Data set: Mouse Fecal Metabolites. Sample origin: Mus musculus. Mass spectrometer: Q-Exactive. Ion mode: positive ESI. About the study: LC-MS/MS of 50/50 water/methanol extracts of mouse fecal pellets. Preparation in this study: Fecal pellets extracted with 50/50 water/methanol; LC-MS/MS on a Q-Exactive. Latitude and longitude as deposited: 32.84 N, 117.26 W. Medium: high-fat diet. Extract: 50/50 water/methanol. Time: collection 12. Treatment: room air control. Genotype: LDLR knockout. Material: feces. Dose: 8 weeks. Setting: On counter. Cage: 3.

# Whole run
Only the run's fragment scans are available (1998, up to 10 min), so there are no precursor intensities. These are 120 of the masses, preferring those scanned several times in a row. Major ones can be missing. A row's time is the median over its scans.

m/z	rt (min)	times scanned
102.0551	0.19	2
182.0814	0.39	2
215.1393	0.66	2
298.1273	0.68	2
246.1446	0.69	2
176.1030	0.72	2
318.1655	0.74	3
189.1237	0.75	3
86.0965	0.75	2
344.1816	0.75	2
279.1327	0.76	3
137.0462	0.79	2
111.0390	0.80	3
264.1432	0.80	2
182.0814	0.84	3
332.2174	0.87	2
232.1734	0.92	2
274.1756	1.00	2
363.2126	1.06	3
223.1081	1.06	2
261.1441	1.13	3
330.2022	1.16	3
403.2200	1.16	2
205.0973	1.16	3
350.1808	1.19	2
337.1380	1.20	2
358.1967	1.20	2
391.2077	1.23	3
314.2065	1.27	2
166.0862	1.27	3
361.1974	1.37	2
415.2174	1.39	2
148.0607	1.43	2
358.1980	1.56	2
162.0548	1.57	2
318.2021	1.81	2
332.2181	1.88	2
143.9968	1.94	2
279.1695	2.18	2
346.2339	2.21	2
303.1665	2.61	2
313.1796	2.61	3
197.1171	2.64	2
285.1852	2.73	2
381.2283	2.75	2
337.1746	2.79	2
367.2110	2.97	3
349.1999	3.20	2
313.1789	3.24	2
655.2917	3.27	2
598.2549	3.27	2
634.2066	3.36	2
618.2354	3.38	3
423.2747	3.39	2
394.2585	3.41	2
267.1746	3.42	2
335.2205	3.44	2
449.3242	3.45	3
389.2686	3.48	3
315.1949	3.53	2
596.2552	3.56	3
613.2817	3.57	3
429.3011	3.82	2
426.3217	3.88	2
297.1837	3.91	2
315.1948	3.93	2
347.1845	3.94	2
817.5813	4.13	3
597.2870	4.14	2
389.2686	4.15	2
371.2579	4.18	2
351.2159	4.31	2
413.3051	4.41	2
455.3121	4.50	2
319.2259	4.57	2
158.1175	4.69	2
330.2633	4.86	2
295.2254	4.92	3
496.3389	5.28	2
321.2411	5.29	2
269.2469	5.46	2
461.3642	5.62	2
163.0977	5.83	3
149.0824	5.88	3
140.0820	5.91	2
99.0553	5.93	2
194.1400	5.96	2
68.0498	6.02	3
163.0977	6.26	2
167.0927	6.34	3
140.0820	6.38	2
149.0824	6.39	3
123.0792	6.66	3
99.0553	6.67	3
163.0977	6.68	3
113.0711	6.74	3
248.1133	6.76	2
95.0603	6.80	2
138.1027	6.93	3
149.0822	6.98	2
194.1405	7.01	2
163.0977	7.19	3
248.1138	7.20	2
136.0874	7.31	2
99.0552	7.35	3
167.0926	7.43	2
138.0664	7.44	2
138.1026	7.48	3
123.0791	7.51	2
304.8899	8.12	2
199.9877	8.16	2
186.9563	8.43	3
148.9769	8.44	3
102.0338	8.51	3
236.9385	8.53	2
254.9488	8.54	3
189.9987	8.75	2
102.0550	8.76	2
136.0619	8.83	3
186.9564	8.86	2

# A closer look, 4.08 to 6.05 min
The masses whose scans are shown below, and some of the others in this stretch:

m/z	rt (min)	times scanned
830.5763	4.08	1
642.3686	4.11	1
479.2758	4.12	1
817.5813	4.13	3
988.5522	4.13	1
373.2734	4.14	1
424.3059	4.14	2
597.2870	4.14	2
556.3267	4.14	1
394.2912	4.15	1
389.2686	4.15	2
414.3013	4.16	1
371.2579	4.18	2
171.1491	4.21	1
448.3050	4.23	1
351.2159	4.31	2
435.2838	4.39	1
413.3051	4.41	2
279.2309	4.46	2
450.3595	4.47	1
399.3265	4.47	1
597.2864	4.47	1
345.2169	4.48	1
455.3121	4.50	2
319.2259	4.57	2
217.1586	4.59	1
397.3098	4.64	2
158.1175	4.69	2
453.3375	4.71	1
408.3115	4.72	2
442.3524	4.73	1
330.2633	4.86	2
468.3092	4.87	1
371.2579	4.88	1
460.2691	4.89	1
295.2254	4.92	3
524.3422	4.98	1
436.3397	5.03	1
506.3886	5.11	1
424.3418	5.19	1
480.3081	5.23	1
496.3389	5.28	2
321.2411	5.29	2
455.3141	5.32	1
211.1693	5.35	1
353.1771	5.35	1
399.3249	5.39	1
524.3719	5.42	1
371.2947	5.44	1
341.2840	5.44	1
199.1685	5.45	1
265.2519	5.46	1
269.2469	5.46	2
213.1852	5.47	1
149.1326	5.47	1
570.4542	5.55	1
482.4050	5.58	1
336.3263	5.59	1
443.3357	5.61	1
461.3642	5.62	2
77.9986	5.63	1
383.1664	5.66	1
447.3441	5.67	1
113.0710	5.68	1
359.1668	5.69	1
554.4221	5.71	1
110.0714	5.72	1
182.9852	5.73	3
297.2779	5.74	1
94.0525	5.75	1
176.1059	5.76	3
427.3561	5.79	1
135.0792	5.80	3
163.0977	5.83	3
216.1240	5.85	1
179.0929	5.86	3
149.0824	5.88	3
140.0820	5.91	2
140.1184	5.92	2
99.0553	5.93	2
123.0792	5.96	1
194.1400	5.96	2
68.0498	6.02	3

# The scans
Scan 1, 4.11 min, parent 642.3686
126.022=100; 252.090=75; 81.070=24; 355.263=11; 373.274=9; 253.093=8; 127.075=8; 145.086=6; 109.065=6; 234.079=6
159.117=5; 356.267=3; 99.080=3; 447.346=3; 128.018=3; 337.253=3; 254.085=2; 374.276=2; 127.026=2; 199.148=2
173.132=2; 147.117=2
Best ion formula, uncertain: C33H56NO9S+.
Annotated peaks:
373.274 = C24H37O3+
355.263 = C24H35O2+
252.090 = C9H18NO5S+
234.079 = C9H16NO4S+
159.117 = C12H15+
145.086 = C7H13O3+
127.075 = C7H11O2+
126.022 = C2H8NO3S+
109.065 = C7H9O+
81.070 = C6H9+

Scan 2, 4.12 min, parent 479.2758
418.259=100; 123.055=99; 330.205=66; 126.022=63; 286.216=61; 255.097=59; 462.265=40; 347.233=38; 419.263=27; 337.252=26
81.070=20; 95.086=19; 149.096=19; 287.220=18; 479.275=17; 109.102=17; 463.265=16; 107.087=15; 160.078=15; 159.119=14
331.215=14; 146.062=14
Best ion formula, uncertain: C25H39N2O7+. This scan alone may not settle the call.
Annotated peaks:
479.275 = C25H39N2O7+ (precursor)
418.259 = C24H36NO5+ (CH3NO2 lost)
347.233 = C20H31N2O3+
337.252 = C24H33O+
330.205 = C20H28NO3+
286.216 = C19H28NO+
255.097 = C11H15N2O5+
149.096 = C10H13O+
123.055 = C6H7N2O+
107.087 = C8H11+
95.086 = C7H11+
81.070 = C6H9+

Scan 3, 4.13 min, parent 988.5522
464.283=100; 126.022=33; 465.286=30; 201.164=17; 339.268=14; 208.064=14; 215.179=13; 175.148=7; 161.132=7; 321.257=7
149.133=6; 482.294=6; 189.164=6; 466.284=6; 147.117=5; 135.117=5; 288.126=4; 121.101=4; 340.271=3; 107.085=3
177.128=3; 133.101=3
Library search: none. No formula scored well. Small ions: 161.132 C12H17+, 149.133 C11H17+.

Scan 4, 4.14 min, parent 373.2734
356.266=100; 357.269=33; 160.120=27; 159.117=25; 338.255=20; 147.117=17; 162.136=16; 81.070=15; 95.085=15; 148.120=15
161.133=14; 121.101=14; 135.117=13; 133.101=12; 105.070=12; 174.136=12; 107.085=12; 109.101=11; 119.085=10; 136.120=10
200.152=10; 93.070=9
Best ion formula, uncertain: C24H37O3+. Much of the strong signal is not assigned to this ion.

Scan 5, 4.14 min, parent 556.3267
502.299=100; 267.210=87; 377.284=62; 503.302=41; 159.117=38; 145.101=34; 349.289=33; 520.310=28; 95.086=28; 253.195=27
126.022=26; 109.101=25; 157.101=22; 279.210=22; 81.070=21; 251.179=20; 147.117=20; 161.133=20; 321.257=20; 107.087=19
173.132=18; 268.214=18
C29H50NO7S+; most likely C29H49NO7S as [M+H]+. No structure assigned. Likely class: Steroids and steroid derivatives.
Annotated peaks:
520.310 = C29H46NO5S+ (2 H2O lost)
502.299 = C29H44NO4S+ (3 H2O lost)
377.284 = C27H37O+
349.289 = C26H37+
279.210 = C21H27+
267.210 = C20H27+
253.195 = C19H25+
251.179 = C19H23+
173.132 = C13H17+
161.133 = C12H17+
159.117 = C12H15+
157.101 = C12H13+
147.117 = C11H15+
145.101 = C11H13+
126.022 = C2H8NO3S+
109.101 = C8H13+
95.086 = C7H11+
81.070 = C6H9+

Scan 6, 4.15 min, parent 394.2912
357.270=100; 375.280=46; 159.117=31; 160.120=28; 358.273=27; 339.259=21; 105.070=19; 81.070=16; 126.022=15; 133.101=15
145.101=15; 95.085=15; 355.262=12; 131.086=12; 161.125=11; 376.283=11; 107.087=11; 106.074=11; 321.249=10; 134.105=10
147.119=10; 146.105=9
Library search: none. No formula scored well. Small ions: 159.117 C12H15+, 145.101 C11H13+, 133.101 C10H13+, 131.086 C10H11+, 107.087 C8H11+, 105.070 C8H9+, 95.085 C7H11+, 81.070 C6H9+.

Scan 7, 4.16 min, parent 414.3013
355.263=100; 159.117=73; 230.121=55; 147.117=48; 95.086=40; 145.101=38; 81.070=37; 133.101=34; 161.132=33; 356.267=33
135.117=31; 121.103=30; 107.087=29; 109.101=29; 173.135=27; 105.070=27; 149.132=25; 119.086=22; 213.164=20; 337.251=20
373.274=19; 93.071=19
[M+H-2H2O]+ of C26H43NO5; a weak lead is Glycoursodeoxycholic acid, CC(CCC(=O)NCC(=O)O)C1CCC2C3C(O)CC4CC(O)CCC4(C)C3CCC12C or something close to it. Likely class: Steroids and steroid derivatives.
Possible structures (probability):
Glycoursodeoxycholic acid, CC(CCC(=O)NCC(=O)O)C1CCC2C3C(O)CC4CC(O)CCC4(C)C3CCC12C as [M+H-2H2O]+: 0.20
Glycohyodeoxycholic acid, CC(CCC(=O)NCC(=O)O)C1CCC2C3CC(O)C4CC(O)CCC4(C)C3CCC12C as [M+H-2H2O]+: 0.08
CC(CCC(=O)O)C1CCC2C3C(O)CC4CC(OC(=O)CN)CCC4(C)C3CCC12C as [M+H-2H2O]+: 0.07
CC(CCC(=O)NCC(=O)O)C1CCC2C3CC=C4CC(O)CCC4(C)C3CCC12C as [M+H-H2O]+: 0.04
something else: 0.61
Annotated peaks:
373.274 = C24H37O3+ (C2H3N lost)
355.263 = C24H35O2+ (C2H5NO lost)
337.251 = C24H33O+ (C2H7NO2 lost)
213.164 = C16H21+
161.132 = C12H17+
159.117 = C12H15+
149.132 = C11H17+
147.117 = C11H15+
145.101 = C11H13+
135.117 = C10H15+
133.101 = C10H13+
119.086 = C9H11+
109.101 = C8H13+
105.070 = C8H9+
95.086 = C7H11+
93.071 = C7H9+
81.070 = C6H9+

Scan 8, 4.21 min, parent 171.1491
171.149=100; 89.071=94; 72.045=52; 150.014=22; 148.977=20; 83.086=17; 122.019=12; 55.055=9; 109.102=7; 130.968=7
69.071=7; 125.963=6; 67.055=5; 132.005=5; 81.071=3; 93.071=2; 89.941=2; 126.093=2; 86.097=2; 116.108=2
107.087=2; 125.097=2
[M+H]+ of C9H18N2O; best candidate, uncertain: 3-Cyclohexyl-1,1-dimethylurea, CN(C)C(=O)NC1CCCCC1.
Possible structures for C9H18N2O [M+H]+ (probability):
3-Cyclohexyl-1,1-dimethylurea, CN(C)C(=O)NC1CCCCC1: 0.62
something else: 0.38
Annotated peaks:
171.149 = C9H19N2O+ (precursor)
109.102 = C8H13+ (CH6N2O lost)
89.071 = C3H9N2O+ (C6H10 lost)
83.086 = C6H11+ (C3H8N2O lost)
72.045 = C3H6NO+ (C6H13N lost)
69.071 = C5H9+
67.055 = C5H7+
55.055 = C4H7+

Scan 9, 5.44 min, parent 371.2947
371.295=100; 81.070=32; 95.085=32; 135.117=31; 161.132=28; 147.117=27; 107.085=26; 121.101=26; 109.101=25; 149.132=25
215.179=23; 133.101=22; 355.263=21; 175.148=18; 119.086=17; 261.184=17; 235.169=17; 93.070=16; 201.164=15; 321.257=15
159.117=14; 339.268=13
Ion formula C25H39O2+; adduct and structure open. Likely class: Steroids and steroid derivatives.
Annotated peaks:
371.295 = C25H39O2+ (precursor)
355.263 = C24H35O2+ (CH4 lost)
339.268 = C24H35O+ (CH4O lost)
321.257 = C24H33+
261.184 = C17H25O2+
235.169 = C15H23O2+
215.179 = C16H23+
201.164 = C15H21+
175.148 = C13H19+
161.132 = C12H17+
159.117 = C12H15+
149.132 = C11H17+
147.117 = C11H15+
135.117 = C10H15+
133.101 = C10H13+
121.101 = C9H13+
119.086 = C9H11+
109.101 = C8H13+
107.085 = C8H11+
95.085 = C7H11+
93.070 = C7H9+
81.070 = C6H9+

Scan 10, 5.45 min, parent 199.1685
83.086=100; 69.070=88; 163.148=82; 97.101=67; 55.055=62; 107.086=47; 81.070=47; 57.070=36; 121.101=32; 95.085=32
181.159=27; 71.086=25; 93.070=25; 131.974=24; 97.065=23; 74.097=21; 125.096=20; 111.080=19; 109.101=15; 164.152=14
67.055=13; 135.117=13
Ion formula C12H23O2+; adduct and structure open.
Annotated peaks:
181.159 = C12H21O+ (H2O lost)
163.148 = C12H19+ (2 H2O lost)
135.117 = C10H15+
125.096 = C8H13O+ (C4H10O lost)
121.101 = C9H13+
111.080 = C7H11O+ (C5H12O lost)
109.101 = C8H13+ (C4H10O2 lost)
107.086 = C8H11+
97.101 = C7H13+
97.065 = C6H9O+
95.085 = C7H11+
93.070 = C7H9+
83.086 = C6H11+
81.070 = C6H9+
71.086 = C5H11+
69.070 = C5H9+
67.055 = C5H7+
57.070 = C4H9+
55.055 = C4H7+

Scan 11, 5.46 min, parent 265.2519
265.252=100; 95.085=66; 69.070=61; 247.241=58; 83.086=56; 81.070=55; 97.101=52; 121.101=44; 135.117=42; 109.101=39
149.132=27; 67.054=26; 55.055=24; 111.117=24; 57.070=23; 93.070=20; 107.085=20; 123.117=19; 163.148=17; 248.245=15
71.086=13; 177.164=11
Ion formula C18H33O+; adduct and structure open. Likely class: Fatty Acyls.
Annotated peaks:
265.252 = C18H33O+ (precursor)
247.241 = C18H31+ (H2O lost)
177.164 = C13H21+ (C5H12O lost)
163.148 = C12H19+
149.132 = C11H17+
135.117 = C10H15+
123.117 = C9H15+
121.101 = C9H13+
111.117 = C8H15+
109.101 = C8H13+
107.085 = C8H11+
97.101 = C7H13+
95.085 = C7H11+
93.070 = C7H9+
83.086 = C6H11+
81.070 = C6H9+
71.086 = C5H11+
69.070 = C5H9+
67.054 = C5H7+
57.070 = C4H9+
55.055 = C4H7+

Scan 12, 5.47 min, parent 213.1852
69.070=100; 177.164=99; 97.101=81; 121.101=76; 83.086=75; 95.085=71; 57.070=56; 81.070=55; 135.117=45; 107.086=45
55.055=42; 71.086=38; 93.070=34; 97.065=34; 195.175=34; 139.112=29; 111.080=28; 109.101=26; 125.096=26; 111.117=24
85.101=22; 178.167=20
Ion formula C13H25O2+; adduct and structure open.
Possible structures (probability):
13-Hydroxytridecanoic acid, O=C(O)CCCCCCCCCCCCO as [M+H-H2O]+: 0.04
delta-Tridecalactone, CCCCCCCCC1CCCC(=O)O1 as [M+H]+: 0.04
8-hydroxytridecanoic acid, CCCCCC(O)CCCCCCC(=O)O as [M+H-H2O]+: 0.03
something else: 0.89
Annotated peaks:
195.175 = C13H23O+ (H2O lost)
177.164 = C13H21+ (2 H2O lost)
139.112 = C9H15O+ (C4H10O lost)
135.117 = C10H15+
125.096 = C8H13O+ (C5H12O lost)
111.117 = C8H15+
111.080 = C7H11O+
109.101 = C8H13+
107.086 = C8H11+
97.101 = C7H13+
97.065 = C6H9O+
95.085 = C7H11+
93.070 = C7H9+
85.101 = C6H13+
83.086 = C6H11+
81.070 = C6H9+
71.086 = C5H11+
69.070 = C5H9+
57.070 = C4H9+
55.055 = C4H7+

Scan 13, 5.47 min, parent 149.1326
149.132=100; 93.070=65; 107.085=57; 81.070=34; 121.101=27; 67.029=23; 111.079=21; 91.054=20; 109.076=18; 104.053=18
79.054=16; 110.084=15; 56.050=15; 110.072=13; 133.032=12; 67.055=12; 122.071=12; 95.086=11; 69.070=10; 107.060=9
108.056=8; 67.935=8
Ion formula C11H17+; adduct and structure open.
Possible structures (probability):
Nopol, CC1(C)C2CC=C(CCO)C1C2 as [M+H-H2O]+: 0.26
3-(1z-butenyl)-4-vinylcyclopentene, C=CC1CC=CC1C=CCC as [M+H]+: 0.07
Ectocarpene, CCC=CC1C=CCC=CC1 as [M+H]+: 0.06
something else: 0.61
Annotated peaks:
149.132 = C11H17+ (precursor)
121.101 = C9H13+ (C2H4 lost)
107.085 = C8H11+ (C3H6 lost)
95.086 = C7H11+ (C4H6 lost)
93.070 = C7H9+ (C4H8 lost)
91.054 = C7H7+ (C4H10 lost)
81.070 = C6H9+ (C5H8 lost)
79.054 = C6H7+ (C5H10 lost)
69.070 = C5H9+ (C6H8 lost)
67.055 = C5H7+ (C6H10 lost)

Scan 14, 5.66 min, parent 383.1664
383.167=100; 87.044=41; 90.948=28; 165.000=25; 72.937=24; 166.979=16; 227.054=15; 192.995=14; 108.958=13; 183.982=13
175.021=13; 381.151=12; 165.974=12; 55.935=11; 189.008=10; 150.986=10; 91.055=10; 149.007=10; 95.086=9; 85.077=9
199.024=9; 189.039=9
Reads as iron adduct ion (FeC14H35N2O4S+).

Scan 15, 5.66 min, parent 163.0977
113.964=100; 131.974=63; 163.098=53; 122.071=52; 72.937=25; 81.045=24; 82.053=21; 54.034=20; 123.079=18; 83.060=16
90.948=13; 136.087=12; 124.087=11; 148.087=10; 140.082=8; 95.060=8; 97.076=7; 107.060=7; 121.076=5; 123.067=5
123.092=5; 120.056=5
Ion formula C8H11N4+; adduct and structure open.

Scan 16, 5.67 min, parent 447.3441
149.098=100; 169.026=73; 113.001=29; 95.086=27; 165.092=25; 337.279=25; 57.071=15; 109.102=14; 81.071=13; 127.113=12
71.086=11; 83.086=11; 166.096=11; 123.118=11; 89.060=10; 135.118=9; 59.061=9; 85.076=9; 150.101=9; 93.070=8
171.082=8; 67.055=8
Best ion formula, uncertain: C28H47O4+. This scan alone may not settle the call. Much of the strong signal is not assigned to this ion.

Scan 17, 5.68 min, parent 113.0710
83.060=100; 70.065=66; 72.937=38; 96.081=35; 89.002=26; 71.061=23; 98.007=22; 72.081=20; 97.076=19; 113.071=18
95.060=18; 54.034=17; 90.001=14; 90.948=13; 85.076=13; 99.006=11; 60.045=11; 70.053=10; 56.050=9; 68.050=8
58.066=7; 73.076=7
C5H9N2O+; most likely C5H8N2O as [M+H]+. No structure assigned.
Annotated peaks:
113.071 = C5H9N2O+ (precursor)
95.060 = C5H7N2+ (H2O lost)
85.076 = C4H9N2+ (CO lost)
83.060 = C4H7N2+ (CH2O lost)
71.061 = C3H7N2+ (C2H2O lost)
70.065 = C4H8N+ (HNCO lost)
68.050 = C4H6N+ (CH3NO lost)
60.045 = C2H6NO+ (C3H3N lost)
58.066 = C3H8N+ (C2HNO lost)
56.050 = C3H6N+ (C2H3NO lost)
54.034 = C3H4N+ (C2H5NO lost)

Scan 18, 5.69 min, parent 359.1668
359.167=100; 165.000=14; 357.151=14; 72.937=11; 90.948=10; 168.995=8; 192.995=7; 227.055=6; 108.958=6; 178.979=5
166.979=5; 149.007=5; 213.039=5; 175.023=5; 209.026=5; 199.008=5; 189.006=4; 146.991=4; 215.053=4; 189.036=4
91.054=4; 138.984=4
Reads as iron adduct ion (FeC17H34NOCl+). This scan alone may not settle the call.

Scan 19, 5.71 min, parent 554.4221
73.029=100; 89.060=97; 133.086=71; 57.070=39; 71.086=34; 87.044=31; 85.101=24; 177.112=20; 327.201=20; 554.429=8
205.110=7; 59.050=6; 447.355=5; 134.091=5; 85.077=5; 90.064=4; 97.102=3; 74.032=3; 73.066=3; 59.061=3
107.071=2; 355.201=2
Best ion formula, uncertain: C28H60NO9+. This scan alone may not settle the call.
Possible structures for C28H56O9 [M+NH4]+ (probability):
CCCCCCCCCCCCCC(=O)OCCOCCOCCOCCOCCOCCOCCO: 0.16
something else: 0.84
Annotated peaks:
554.429 = C28H60NO9+ (precursor)
327.201 = C14H31O8+
177.112 = C8H17O4+
133.086 = C6H13O3+
89.060 = C4H9O2+
87.044 = C4H7O2+
85.101 = C6H13+
73.029 = C3H5O2+
71.086 = C5H11+
59.050 = C3H7O+
57.070 = C4H9+

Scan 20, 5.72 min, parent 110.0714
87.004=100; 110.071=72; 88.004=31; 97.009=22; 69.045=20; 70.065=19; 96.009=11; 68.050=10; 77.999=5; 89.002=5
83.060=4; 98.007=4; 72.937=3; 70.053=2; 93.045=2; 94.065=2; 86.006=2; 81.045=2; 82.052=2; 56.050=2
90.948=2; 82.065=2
Ion formula C5H8N3+; adduct and structure open. This scan alone may not settle the call. Much of the strong signal is not assigned to this ion.

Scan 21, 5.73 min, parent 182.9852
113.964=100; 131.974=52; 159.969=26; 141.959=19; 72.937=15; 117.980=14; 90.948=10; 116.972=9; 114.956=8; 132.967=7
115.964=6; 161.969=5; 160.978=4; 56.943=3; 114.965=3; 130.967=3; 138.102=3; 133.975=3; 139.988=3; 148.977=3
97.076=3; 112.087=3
Reads as inorganic or metal-containing ion.

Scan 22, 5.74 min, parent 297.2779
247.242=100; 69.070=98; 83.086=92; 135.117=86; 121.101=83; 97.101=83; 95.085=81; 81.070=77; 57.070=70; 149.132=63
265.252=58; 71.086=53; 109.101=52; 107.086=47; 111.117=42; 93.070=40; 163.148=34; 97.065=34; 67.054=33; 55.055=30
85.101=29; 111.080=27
Tentatively the lipid FA 18:1 methyl ester (C19H36O2, [M+H]+).
Annotated peaks:
265.252 = C18H33O+ (CH4O lost)
247.242 = C18H31+
163.148 = C12H19+
149.132 = C11H17+
135.117 = C10H15+
121.101 = C9H13+
111.117 = C8H15+
111.080 = C7H11O+
109.101 = C8H13+
107.086 = C8H11+
97.101 = C7H13+
97.065 = C6H9O+
95.085 = C7H11+
93.070 = C7H9+
85.101 = C6H13+
83.086 = C6H11+
81.070 = C6H9+
71.086 = C5H11+
69.070 = C5H9+
67.054 = C5H7+
57.070 = C4H9+
55.055 = C4H7+

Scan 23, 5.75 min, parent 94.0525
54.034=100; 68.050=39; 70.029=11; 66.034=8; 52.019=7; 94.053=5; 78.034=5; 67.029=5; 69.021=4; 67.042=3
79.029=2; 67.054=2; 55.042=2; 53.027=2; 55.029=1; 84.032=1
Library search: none. No formula scored well. Small ions: 66.034 C4H4N+, 54.034 C3H4N+, 52.019 C3H2N+.

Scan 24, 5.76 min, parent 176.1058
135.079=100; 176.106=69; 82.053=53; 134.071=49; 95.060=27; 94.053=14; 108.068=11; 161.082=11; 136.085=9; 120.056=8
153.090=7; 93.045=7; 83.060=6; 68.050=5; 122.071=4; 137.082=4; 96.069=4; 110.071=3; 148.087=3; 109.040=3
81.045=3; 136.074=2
Best ion formula, uncertain: C11H14NO+. The call may need more than this one scan.
Annotated peaks:
176.106 = C11H14NO+ (precursor)
135.079 = C9H11O+ (C2H3N lost)
134.071 = C9H10O+•
68.050 = C4H6N+

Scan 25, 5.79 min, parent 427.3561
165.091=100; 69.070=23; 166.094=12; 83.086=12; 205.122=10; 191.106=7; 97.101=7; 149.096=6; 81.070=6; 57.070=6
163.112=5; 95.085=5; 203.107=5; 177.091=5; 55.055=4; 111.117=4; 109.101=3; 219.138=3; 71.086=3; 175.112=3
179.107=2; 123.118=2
C29H47O2+; most likely C29H46O2 as [M+H]+. No structure assigned. Likely class: Prenol lipids.
Possible structures for C29H46O2 [M+H]+ (probability):
CC(C)=CCCC(C)=CCCC(C)CCCC1(C)CCc2c(C)c(O)c(C)c(C)c2O1: 0.49
something else: 0.51
Annotated peaks:
205.122 = C13H17O2+
203.107 = C13H15O2+
191.106 = C12H15O2+
177.091 = C11H13O2+
165.091 = C10H13O2+
163.112 = C11H15O+
149.096 = C10H13O+
97.101 = C7H13+
95.085 = C7H11+
83.086 = C6H11+
81.070 = C6H9+
69.070 = C5H9+
57.070 = C4H9+
55.055 = C4H7+

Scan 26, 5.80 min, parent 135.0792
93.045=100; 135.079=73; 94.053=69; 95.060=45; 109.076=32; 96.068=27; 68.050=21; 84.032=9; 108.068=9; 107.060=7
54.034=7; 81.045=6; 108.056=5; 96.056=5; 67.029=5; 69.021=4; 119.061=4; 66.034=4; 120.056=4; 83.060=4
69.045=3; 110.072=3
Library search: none. No formula scored well. Small ions: 95.060 C5H7N2+, 81.045 C4H5N2+, 68.050 C4H6N+.

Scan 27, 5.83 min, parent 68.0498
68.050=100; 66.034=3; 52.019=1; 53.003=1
C4H6N+; most likely C4H5N as [M+H]+. No structure assigned.

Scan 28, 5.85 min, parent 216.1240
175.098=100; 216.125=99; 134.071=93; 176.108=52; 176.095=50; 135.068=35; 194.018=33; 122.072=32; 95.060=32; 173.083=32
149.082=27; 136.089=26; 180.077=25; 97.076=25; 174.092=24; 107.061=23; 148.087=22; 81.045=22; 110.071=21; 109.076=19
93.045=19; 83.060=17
Ion formula C11H14N5+; adduct and structure open. This scan alone may not settle the call.
Annotated peaks:
216.125 = C11H14N5+ (precursor)
175.098 = C9H11N4+ (C2H3N lost)
173.083 = C9H9N4+ (C2H5N lost)
149.082 = C7H9N4+ (C4H5N lost)
148.087 = C8H10N3+ (C3H4N2 lost)
134.071 = C7H8N3+ (C4H6N2 lost)
122.072 = C6H8N3+ (C5H6N2 lost)
110.071 = C5H8N3+
109.076 = C6H9N2+
107.061 = C6H7N2+
97.076 = C5H9N2+
95.060 = C5H7N2+
93.045 = C5H5N2+
83.060 = C4H7N2+
81.045 = C4H5N2+

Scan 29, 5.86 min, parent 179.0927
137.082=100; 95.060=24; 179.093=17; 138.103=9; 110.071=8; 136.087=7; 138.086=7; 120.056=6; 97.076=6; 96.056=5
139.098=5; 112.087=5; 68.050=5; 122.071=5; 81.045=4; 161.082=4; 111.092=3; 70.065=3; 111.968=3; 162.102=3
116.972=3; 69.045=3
C8H11N4O+; most likely C8H10N4O as [M+H]+. No structure assigned.
Annotated peaks:
179.093 = C8H11N4O+ (precursor)
137.082 = C6H9N4+ (C2H2O lost)
136.087 = C7H10N3+ (HNCO lost)
122.071 = C6H8N3+ (C2H3NO lost)
120.056 = C6H6N3+ (C2H5NO lost)
112.087 = C5H10N3+ (C3HNO lost)
110.071 = C5H8N3+ (C3H3NO lost)
97.076 = C5H9N2+ (C3H2N2O lost)
96.056 = C4H6N3+ (C4H5NO lost)
95.060 = C5H7N2+ (C3H4N2O lost)
68.050 = C4H6N+

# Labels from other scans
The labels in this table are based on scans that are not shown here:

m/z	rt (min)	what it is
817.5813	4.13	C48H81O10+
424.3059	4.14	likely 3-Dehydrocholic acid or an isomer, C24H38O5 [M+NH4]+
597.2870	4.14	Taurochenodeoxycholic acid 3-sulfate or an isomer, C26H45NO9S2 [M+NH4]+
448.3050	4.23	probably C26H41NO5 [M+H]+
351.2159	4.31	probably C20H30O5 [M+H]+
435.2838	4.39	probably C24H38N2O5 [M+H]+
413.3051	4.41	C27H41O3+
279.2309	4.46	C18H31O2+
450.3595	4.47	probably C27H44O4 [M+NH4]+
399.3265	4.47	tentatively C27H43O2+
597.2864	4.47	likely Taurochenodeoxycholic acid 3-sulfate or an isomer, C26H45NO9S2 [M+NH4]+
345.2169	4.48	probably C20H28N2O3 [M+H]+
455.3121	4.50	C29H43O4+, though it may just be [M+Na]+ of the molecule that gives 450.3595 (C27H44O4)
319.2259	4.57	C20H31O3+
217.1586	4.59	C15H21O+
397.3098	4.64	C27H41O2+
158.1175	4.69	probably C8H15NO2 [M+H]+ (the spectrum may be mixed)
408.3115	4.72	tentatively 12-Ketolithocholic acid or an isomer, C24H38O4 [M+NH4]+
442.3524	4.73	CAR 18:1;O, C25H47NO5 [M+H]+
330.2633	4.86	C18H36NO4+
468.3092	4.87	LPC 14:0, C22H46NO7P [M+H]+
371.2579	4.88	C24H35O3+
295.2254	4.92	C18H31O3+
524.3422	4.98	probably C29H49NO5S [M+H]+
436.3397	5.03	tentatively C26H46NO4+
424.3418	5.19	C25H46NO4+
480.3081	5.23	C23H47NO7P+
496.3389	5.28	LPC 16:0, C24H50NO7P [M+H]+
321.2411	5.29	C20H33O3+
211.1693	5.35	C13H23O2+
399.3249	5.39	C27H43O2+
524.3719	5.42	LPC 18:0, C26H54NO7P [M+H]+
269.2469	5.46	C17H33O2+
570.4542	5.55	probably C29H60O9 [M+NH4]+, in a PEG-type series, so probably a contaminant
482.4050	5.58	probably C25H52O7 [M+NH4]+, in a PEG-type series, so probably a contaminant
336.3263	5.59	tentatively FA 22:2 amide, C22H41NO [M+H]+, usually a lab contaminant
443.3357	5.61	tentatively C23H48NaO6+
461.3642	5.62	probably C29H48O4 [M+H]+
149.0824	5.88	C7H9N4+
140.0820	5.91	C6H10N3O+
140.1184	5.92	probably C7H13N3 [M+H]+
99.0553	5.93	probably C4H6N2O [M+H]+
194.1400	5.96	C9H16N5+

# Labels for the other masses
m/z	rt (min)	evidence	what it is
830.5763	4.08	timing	probably [2M+NH4]+ of the molecule that gives 424.3059 (likely 3-Dehydrocholic acid or an isomer)
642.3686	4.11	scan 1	tentatively C33H56NO9S+
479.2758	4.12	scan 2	tentatively C25H39N2O7+
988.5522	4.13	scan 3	unlabelled
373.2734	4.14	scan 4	tentatively C24H37O3+ (the spectrum may be mixed)
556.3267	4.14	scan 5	probably C29H49NO7S [M+H]+
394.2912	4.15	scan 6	unlabelled
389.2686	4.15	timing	probably [M+H-H2O]+ of the molecule that gives 424.3059 (likely 3-Dehydrocholic acid or an isomer)
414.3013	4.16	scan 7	tentatively Glycoursodeoxycholic acid or an isomer, C26H43NO5 [M+H-2H2O]+
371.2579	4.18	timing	probably [M+H-2H2O]+ of the molecule that gives 424.3059 (likely 3-Dehydrocholic acid or an isomer)
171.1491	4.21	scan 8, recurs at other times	tentatively 3-Cyclohexyl-1,1-dimethylurea, C9H18N2O [M+H]+ (perhaps background, or a peak's tail)
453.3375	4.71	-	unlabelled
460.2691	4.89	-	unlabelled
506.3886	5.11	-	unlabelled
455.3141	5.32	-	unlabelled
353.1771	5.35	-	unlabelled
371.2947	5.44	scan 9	C25H39O2+
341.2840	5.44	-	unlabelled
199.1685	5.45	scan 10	C12H23O2+
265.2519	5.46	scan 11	C18H33O+
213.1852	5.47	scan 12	C13H25O2+
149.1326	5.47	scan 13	C11H17+
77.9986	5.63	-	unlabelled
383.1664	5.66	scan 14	probably an iron adduct ion
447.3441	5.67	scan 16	tentatively C28H47O4+ (the spectrum may be mixed)
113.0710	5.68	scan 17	probably C5H8N2O [M+H]+
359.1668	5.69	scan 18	probably an iron adduct ion
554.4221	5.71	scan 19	tentatively C28H60NO9+
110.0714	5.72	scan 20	probably C5H8N3+ (the spectrum may be mixed)
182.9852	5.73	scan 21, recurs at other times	probably an inorganic or metal-containing ion (perhaps background, or a peak's tail)
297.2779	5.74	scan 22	tentatively FA 18:1 methyl ester, C19H36O2 [M+H]+
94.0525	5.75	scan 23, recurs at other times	unlabelled (perhaps background, or a peak's tail)
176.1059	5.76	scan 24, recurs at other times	tentatively C11H14NO+ (perhaps background, or a peak's tail)
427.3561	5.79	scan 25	probably C29H46O2 [M+H]+
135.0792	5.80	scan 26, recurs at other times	unlabelled (perhaps background, or a peak's tail)
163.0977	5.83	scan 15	probably C8H11N4+
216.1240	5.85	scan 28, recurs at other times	probably C11H14N5+ (perhaps background, or a peak's tail)
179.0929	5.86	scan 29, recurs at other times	probably C8H10N4O [M+H]+ (perhaps background, or a peak's tail)
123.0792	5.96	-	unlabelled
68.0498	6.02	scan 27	probably C4H5N [M+H]+

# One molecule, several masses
- At 4.14 min, 4 masses probably come from one molecule, likely 3-Dehydrocholic acid or an isomer (C24H38O5): 424.3059 [M+NH4]+, 389.2686 [M+H-H2O]+, 371.2579 [M+H-2H2O]+ and 830.5763 [2M+NH4]+.